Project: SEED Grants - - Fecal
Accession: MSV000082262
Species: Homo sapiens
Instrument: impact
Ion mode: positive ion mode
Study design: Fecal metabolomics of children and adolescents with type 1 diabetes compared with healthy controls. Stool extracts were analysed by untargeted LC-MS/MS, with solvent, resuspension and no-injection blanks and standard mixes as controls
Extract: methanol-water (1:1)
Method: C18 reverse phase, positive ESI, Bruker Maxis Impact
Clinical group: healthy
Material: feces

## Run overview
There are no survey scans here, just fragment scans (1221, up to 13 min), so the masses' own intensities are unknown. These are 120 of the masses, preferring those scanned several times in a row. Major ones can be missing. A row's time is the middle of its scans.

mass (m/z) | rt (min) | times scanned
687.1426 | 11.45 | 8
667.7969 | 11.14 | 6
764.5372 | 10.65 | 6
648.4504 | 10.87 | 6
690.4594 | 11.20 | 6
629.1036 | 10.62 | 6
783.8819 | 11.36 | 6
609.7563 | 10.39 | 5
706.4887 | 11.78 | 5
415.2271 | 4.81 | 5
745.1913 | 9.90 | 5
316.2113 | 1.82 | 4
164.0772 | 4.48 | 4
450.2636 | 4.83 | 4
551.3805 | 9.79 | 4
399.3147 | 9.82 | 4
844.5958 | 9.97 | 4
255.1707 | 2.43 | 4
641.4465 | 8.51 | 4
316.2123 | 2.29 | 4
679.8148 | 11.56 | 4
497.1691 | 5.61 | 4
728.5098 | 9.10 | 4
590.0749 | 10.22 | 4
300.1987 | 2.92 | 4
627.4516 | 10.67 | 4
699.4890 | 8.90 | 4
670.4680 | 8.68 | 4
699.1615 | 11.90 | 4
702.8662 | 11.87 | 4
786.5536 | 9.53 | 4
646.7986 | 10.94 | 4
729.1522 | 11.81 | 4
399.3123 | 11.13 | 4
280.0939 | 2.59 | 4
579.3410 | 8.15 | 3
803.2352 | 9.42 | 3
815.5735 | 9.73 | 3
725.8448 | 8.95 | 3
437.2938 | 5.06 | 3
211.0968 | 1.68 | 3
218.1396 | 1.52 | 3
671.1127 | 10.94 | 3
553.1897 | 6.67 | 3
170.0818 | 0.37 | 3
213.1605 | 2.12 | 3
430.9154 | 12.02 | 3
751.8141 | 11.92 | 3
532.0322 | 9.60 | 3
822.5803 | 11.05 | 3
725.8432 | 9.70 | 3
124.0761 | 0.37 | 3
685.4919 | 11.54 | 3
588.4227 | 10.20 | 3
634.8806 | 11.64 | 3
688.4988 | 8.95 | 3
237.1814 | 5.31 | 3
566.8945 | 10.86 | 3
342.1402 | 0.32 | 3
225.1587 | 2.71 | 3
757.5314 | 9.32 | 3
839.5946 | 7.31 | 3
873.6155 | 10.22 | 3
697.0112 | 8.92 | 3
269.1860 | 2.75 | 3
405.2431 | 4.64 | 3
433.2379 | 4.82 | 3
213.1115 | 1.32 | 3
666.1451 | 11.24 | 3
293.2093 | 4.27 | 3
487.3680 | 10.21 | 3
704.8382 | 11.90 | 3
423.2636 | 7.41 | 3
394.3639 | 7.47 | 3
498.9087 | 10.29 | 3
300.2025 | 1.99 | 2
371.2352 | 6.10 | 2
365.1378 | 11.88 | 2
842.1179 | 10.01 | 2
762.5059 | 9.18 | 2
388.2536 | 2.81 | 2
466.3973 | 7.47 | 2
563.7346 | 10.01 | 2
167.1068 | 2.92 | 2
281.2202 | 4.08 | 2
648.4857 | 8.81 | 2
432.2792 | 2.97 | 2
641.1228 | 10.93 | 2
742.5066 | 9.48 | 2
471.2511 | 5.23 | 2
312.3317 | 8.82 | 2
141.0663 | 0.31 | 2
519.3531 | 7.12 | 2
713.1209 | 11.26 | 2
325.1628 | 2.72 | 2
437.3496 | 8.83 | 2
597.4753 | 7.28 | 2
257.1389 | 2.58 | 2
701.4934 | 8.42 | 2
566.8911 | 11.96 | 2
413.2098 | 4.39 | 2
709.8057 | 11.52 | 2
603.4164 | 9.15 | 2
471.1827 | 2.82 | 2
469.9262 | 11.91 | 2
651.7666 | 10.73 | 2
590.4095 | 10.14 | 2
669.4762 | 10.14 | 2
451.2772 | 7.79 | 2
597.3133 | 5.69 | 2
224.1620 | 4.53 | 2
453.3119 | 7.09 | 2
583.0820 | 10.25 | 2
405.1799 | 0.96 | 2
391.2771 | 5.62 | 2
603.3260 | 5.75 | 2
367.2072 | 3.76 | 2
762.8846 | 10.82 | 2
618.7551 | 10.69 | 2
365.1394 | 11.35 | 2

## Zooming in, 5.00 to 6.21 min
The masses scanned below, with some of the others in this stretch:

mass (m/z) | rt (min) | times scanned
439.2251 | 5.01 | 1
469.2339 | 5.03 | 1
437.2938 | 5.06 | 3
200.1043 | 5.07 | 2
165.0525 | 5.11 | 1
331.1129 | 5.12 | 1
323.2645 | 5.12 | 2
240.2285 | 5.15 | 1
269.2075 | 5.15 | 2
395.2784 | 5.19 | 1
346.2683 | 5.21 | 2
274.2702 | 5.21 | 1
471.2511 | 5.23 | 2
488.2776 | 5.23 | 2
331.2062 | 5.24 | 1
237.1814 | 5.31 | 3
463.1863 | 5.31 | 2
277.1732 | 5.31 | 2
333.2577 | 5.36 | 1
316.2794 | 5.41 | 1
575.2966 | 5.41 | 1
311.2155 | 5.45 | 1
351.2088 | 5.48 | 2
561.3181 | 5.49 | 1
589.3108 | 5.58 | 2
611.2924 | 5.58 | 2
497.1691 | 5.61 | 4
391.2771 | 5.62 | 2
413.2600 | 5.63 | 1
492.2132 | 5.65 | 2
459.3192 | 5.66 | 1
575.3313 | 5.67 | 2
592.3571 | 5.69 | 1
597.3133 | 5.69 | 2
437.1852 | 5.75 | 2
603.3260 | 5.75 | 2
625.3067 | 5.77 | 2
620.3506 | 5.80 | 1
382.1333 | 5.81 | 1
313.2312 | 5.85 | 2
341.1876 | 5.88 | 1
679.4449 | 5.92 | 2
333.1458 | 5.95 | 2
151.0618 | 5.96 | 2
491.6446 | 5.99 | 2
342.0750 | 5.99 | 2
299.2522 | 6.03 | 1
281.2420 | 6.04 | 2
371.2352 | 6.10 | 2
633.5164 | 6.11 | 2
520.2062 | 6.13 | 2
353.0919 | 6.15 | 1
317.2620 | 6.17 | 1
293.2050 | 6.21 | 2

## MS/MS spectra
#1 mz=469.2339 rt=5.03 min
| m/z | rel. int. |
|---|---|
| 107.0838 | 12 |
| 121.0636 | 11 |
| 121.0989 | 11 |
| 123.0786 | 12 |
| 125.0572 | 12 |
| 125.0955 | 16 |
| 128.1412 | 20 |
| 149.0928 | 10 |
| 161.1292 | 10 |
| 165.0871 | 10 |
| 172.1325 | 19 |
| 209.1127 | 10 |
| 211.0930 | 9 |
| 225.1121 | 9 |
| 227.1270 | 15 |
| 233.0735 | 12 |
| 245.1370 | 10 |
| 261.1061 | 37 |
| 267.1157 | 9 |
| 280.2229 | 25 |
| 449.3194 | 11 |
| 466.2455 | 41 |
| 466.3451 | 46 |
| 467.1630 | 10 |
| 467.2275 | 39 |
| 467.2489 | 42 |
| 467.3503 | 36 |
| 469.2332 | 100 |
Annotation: Best ion formula, uncertain: C26H38KO5+. Another ion of the same compound would help confirm this.

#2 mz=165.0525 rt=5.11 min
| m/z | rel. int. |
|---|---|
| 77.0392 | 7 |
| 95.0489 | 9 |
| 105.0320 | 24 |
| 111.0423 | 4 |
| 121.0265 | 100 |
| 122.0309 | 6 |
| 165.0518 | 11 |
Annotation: Formula only (level 4): ion C7H8F3O+; adduct uncertain.
Peak formulas, by exact mass: 95.0489 C6H7O+ (CHF3 lost) | 111.0423 C4H6F3+ (C3H2O lost) | 121.0265 C5H4F3+ (C2H4O lost) | 165.0518 precursor

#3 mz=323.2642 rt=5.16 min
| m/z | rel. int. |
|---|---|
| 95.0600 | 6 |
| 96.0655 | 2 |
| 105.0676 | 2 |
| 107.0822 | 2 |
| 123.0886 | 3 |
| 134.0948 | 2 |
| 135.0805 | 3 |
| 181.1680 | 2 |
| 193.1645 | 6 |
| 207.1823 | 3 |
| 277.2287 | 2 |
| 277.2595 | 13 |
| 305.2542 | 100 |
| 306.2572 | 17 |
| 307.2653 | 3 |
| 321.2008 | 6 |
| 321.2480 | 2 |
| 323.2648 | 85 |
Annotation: Mass differences fit H2O to 305.2542, CH2O2 to 277.2595.

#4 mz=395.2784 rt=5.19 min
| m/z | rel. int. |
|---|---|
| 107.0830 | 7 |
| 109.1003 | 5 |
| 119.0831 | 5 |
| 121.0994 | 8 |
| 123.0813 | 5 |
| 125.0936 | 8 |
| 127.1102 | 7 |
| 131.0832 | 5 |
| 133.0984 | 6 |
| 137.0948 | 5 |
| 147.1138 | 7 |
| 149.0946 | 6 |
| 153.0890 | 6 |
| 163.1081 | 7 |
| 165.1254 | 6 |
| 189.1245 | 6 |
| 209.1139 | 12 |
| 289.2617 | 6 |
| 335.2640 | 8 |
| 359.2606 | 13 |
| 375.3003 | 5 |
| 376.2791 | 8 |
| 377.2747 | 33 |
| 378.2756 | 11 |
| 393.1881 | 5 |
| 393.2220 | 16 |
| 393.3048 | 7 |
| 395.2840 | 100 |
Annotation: Mass differences fit 2 H2O to 359.2606.

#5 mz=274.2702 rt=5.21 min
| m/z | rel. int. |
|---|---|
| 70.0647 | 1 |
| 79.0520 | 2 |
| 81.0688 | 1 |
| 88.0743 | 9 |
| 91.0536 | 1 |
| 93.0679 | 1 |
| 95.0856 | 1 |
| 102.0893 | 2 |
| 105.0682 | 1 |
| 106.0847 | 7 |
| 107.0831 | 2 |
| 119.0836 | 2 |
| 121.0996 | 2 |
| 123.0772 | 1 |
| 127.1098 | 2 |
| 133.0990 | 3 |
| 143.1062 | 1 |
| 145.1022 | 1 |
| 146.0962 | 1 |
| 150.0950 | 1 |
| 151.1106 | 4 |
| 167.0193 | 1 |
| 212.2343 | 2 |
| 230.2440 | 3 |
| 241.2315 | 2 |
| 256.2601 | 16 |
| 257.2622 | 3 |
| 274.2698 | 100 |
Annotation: Mass differences fit H2O to 256.2601. By mass alone: 106.0847 C4H12NO2+, 88.0743 C4H10NO+, 70.0647 C4H8N+.

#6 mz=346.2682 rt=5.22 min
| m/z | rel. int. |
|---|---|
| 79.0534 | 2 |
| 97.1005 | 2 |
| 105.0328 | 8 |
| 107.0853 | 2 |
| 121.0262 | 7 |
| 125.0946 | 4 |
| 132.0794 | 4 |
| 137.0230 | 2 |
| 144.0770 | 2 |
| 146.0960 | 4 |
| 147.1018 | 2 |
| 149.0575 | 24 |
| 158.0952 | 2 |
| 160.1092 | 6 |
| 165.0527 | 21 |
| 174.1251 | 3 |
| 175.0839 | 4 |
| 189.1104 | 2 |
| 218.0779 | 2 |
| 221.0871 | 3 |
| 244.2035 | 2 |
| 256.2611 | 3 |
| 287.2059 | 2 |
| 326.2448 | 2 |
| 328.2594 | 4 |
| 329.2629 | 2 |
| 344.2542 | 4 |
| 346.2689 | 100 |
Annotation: Mass differences fit H2O to 328.2594. By mass alone: 97.1005 C7H13+.

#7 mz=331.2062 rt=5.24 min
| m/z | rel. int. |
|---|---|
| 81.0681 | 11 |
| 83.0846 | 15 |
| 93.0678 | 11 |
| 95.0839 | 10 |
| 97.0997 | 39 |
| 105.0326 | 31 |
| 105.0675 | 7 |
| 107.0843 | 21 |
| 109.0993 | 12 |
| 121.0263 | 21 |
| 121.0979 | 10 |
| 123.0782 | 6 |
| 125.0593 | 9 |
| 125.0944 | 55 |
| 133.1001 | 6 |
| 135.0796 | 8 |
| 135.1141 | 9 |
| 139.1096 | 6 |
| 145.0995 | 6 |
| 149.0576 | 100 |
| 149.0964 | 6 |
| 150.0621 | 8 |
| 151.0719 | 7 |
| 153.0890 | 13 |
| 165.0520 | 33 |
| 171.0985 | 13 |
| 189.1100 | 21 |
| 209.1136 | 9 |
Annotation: By mass alone: 97.0997 C7H13+, 83.0846 C6H11+.

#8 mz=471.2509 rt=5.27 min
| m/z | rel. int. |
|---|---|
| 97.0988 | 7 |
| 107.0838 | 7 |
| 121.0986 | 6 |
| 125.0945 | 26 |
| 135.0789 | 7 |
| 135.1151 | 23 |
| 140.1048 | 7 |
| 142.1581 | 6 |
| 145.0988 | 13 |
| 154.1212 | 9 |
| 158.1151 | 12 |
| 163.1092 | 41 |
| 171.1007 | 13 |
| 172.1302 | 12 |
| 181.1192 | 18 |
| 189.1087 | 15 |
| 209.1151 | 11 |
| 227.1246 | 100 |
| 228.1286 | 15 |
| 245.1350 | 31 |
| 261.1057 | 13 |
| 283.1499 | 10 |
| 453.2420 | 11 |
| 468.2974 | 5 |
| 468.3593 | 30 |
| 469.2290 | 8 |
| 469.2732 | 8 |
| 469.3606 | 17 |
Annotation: Best ion formula, uncertain: C26H40KO5+. Another ion of the same compound would help confirm this. Some main peaks are unassigned, so the spectrum may be mixed.

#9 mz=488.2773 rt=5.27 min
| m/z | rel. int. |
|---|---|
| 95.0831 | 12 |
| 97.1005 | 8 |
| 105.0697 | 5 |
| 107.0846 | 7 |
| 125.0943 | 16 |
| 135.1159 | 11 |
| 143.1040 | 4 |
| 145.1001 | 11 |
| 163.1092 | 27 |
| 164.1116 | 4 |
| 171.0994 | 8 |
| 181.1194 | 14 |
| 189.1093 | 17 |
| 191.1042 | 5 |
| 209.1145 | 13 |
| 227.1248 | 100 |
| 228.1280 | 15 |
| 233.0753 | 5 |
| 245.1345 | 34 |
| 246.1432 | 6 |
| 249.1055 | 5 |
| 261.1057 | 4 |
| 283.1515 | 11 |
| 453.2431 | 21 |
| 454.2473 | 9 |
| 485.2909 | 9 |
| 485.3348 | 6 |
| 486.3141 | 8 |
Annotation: Best ion formula, uncertain: C26H43KNO5+. Another ion of the same compound would help confirm this. Some main peaks are unassigned, so the spectrum may be mixed.

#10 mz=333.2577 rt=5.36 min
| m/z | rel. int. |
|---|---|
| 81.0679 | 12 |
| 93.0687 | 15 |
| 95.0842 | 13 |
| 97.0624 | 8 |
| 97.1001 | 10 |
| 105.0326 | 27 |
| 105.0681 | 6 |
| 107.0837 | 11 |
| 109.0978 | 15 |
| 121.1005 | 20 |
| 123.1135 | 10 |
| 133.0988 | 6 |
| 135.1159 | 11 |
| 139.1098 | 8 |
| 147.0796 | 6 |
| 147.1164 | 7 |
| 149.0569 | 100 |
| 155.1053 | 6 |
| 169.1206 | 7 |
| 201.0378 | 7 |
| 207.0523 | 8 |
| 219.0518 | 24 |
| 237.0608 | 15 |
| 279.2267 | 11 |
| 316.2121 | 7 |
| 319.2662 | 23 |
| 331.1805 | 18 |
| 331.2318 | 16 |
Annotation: Mass differences fit 3 H2O to 279.2267. By mass alone: 97.1001 C7H13+.

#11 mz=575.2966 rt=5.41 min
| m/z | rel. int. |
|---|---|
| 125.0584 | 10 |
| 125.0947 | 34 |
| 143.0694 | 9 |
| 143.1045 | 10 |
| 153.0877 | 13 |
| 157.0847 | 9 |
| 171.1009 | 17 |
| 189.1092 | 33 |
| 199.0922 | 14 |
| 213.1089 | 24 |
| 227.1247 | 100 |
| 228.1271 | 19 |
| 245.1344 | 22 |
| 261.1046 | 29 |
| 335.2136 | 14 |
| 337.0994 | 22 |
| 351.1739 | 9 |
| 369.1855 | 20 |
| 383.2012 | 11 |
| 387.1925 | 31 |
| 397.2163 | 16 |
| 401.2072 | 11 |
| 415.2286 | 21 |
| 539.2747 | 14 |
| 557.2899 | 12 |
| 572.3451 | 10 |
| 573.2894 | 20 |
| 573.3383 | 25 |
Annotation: Mass differences fit H2O to 557.2899, 2 H2O to 539.2747.

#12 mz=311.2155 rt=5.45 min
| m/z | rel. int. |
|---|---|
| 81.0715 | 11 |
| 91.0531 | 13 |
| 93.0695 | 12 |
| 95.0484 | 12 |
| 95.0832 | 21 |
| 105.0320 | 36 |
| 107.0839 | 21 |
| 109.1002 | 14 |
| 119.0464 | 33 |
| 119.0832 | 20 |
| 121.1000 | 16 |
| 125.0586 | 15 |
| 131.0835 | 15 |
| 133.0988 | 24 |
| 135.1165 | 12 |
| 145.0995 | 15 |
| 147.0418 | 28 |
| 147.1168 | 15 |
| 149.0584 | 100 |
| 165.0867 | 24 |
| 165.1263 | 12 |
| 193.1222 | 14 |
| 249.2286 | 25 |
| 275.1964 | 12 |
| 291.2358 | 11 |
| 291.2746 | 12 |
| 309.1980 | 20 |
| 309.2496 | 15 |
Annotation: Mass differences fit 2 H2O to 275.1964. By mass alone: 81.0715 C6H9+.

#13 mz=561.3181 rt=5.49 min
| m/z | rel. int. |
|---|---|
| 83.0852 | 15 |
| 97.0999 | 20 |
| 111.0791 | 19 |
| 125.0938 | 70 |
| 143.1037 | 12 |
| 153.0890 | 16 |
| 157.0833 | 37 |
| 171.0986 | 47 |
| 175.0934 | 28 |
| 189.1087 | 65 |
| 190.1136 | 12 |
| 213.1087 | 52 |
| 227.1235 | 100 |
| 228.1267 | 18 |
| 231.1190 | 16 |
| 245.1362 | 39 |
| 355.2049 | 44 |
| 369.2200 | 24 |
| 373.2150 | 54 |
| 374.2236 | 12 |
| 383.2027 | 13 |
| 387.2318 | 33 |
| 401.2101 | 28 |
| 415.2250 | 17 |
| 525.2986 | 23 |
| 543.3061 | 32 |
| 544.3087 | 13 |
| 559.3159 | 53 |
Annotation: Mass differences fit H2O to 543.3061, 2 H2O to 525.2986. By mass alone: 97.0999 C7H13+, 83.0852 C6H11+.

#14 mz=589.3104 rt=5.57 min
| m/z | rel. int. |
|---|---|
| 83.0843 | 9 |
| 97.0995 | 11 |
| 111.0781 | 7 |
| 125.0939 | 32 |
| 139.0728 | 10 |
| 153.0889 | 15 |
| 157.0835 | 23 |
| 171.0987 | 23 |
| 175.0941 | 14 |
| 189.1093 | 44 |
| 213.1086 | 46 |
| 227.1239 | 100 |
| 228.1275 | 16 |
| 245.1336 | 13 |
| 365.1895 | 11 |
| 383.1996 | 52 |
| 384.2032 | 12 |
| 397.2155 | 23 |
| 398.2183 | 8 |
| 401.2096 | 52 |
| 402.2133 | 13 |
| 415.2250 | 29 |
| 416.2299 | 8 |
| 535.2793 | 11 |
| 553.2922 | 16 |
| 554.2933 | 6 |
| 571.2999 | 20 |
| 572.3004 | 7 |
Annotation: Tentative formulas, best first: C26H45N4O11+ 0.14. Mass differences fit H2O to 571.2999, 2 H2O to 553.2922, 3 H2O to 535.2793. By mass alone: 97.0995 C7H13+, 83.0843 C6H11+.

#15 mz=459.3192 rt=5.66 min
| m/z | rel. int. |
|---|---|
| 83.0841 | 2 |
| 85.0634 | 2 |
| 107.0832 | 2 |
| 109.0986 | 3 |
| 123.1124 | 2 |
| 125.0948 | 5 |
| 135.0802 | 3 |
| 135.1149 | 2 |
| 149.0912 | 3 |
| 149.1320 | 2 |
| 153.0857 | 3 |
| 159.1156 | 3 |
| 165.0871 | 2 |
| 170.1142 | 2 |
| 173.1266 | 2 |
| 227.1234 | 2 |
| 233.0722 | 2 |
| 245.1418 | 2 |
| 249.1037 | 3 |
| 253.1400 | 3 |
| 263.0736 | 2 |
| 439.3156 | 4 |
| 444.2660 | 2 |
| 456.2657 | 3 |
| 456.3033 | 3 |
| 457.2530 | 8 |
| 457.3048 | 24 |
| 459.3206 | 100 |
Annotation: Mass differences fit HF to 439.3156. By mass alone: 83.0841 C6H11+.

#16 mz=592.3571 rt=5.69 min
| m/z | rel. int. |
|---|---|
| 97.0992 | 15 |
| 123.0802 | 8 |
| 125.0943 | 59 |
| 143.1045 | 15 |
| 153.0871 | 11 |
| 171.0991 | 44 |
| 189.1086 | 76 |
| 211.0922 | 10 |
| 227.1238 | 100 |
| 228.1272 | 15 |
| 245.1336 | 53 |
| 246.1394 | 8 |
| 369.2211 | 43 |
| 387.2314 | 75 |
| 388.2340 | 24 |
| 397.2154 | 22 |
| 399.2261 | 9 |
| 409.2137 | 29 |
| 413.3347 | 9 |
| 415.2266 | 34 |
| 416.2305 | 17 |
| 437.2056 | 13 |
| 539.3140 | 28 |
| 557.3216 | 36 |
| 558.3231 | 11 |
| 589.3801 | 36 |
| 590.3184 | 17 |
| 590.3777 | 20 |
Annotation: Mass differences fit H2O + NH3 to 557.3216.

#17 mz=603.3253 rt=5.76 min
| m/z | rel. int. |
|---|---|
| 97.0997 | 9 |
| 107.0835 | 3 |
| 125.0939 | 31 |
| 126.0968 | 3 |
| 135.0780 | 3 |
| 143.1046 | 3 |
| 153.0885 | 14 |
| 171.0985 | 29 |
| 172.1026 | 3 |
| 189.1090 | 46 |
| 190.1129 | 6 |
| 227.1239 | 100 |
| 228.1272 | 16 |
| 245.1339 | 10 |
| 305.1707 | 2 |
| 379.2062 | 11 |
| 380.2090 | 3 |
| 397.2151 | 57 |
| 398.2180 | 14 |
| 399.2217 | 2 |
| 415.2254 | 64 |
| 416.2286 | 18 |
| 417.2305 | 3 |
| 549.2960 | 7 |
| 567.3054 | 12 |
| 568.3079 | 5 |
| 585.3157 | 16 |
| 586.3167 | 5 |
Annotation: Best formula C26H41F3N8O5 as [M+H]+; not identified further.
Peak formulas, by exact mass: 97.0997 C7H13+ | 549.2960 C26H36F3N8O2+ (3 H2O lost) | 567.3054 C26H38F3N8O3+ (2 H2O lost) | 585.3157 C26H40F3N8O4+ (H2O lost)

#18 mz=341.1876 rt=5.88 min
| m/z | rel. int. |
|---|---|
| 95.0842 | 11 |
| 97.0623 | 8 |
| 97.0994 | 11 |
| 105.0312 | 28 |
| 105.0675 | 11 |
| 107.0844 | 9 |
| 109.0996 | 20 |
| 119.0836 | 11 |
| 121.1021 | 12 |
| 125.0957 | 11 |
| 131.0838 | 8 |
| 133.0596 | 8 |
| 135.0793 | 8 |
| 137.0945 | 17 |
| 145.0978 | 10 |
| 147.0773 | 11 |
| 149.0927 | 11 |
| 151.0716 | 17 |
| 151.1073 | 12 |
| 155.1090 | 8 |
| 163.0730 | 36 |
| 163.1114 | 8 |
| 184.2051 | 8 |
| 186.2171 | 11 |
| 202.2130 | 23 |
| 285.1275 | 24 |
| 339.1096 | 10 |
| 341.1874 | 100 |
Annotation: Mass differences fit C4H8 to 285.1275. By mass alone: 121.1021 C9H13+.

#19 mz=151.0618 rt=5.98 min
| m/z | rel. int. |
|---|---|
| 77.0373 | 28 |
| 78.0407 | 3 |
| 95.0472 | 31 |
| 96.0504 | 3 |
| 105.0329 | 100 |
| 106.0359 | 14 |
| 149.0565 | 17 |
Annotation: C6H7N4O+; most likely C6H6N4O as [M+H]+. No structure assigned. This scan alone may not settle the call. Estimated probability 0.84.

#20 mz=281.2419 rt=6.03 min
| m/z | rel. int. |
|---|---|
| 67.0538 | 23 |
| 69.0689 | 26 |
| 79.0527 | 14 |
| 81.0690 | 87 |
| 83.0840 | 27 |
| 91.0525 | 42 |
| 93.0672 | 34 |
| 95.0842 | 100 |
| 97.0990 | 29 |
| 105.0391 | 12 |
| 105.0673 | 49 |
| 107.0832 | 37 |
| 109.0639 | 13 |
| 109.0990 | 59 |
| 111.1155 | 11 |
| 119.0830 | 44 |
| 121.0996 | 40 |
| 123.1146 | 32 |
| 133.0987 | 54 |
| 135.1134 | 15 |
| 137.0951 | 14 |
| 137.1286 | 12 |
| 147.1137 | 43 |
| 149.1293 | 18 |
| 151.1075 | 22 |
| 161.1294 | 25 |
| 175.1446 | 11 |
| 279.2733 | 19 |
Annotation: By mass alone: 69.0689 C5H9+.

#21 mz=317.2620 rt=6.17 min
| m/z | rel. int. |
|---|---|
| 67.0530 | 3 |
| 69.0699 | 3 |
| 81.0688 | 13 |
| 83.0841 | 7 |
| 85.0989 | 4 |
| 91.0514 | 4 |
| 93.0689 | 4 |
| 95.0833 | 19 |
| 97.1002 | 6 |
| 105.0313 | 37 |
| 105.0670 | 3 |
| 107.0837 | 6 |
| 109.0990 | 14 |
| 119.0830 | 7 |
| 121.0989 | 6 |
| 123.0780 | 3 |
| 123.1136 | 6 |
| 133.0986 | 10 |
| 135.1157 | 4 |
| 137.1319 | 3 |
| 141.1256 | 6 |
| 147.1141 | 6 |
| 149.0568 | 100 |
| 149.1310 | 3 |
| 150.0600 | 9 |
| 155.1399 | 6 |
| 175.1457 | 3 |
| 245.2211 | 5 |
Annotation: By mass alone: 97.1002 C7H13+, 83.0841 C6H11+.

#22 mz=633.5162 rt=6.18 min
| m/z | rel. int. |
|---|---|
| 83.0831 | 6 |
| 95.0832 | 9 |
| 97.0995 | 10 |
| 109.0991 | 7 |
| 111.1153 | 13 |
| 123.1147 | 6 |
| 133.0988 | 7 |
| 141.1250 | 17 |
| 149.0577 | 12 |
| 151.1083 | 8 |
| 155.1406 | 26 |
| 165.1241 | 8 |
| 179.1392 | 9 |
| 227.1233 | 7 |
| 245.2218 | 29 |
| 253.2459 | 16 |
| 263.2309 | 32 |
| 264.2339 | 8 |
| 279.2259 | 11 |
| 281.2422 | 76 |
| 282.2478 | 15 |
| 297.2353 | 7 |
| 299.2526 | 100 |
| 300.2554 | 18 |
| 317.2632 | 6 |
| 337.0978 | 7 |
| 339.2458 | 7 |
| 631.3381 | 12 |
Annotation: By mass alone: 111.1153 C8H15+, 97.0995 C7H13+.

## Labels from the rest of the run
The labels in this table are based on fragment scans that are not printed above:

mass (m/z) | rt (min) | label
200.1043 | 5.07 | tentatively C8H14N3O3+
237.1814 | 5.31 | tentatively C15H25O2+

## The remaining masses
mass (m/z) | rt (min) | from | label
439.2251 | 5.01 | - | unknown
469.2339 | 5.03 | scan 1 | tentatively C26H38KO5+
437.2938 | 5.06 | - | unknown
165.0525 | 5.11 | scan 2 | C7H8F3O+
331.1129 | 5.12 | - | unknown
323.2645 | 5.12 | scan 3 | unknown
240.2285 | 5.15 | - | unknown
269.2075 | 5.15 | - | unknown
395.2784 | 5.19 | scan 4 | unknown
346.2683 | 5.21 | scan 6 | unknown
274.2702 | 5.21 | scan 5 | unknown
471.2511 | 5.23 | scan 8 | tentatively C26H40KO5+ (the spectrum may be mixed)
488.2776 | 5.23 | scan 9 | tentatively C26H43KNO5+ (the spectrum may be mixed)
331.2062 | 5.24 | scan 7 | unknown
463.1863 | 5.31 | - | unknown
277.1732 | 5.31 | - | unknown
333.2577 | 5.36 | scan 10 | unknown
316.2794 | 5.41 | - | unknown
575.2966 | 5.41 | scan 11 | unknown
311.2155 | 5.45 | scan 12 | unknown
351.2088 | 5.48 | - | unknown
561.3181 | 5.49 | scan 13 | unknown
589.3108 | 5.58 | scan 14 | unknown
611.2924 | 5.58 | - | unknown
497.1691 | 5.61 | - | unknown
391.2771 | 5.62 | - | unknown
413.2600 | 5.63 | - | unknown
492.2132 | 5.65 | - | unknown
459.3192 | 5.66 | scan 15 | unknown
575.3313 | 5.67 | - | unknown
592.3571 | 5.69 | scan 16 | unknown
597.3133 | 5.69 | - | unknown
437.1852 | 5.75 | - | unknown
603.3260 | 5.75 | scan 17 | probably C26H41F3N8O5 [M+H]+
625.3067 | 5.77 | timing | probably [M+Na]+ of the molecule that gives 603.3260 (C26H41F3N8O5)
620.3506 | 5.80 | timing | probably [M+NH4]+ of the molecule that gives 603.3260 (C26H41F3N8O5)
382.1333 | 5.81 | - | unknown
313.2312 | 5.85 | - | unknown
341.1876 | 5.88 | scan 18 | unknown
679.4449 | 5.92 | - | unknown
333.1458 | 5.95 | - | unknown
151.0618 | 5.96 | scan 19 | probably C6H6N4O [M+H]+
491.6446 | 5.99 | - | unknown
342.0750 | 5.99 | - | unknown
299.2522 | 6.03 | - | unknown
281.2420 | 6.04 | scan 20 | unknown
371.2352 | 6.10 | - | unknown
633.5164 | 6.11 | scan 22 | unknown
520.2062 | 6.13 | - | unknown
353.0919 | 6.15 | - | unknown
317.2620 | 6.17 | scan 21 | unknown
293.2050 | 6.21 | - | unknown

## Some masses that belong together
- At 5.75 min, 3 masses probably come from one molecule, C26H41F3N8O5: 603.3260 [M+H]+, 625.3067 [M+Na]+ and 620.3506 [M+NH4]+.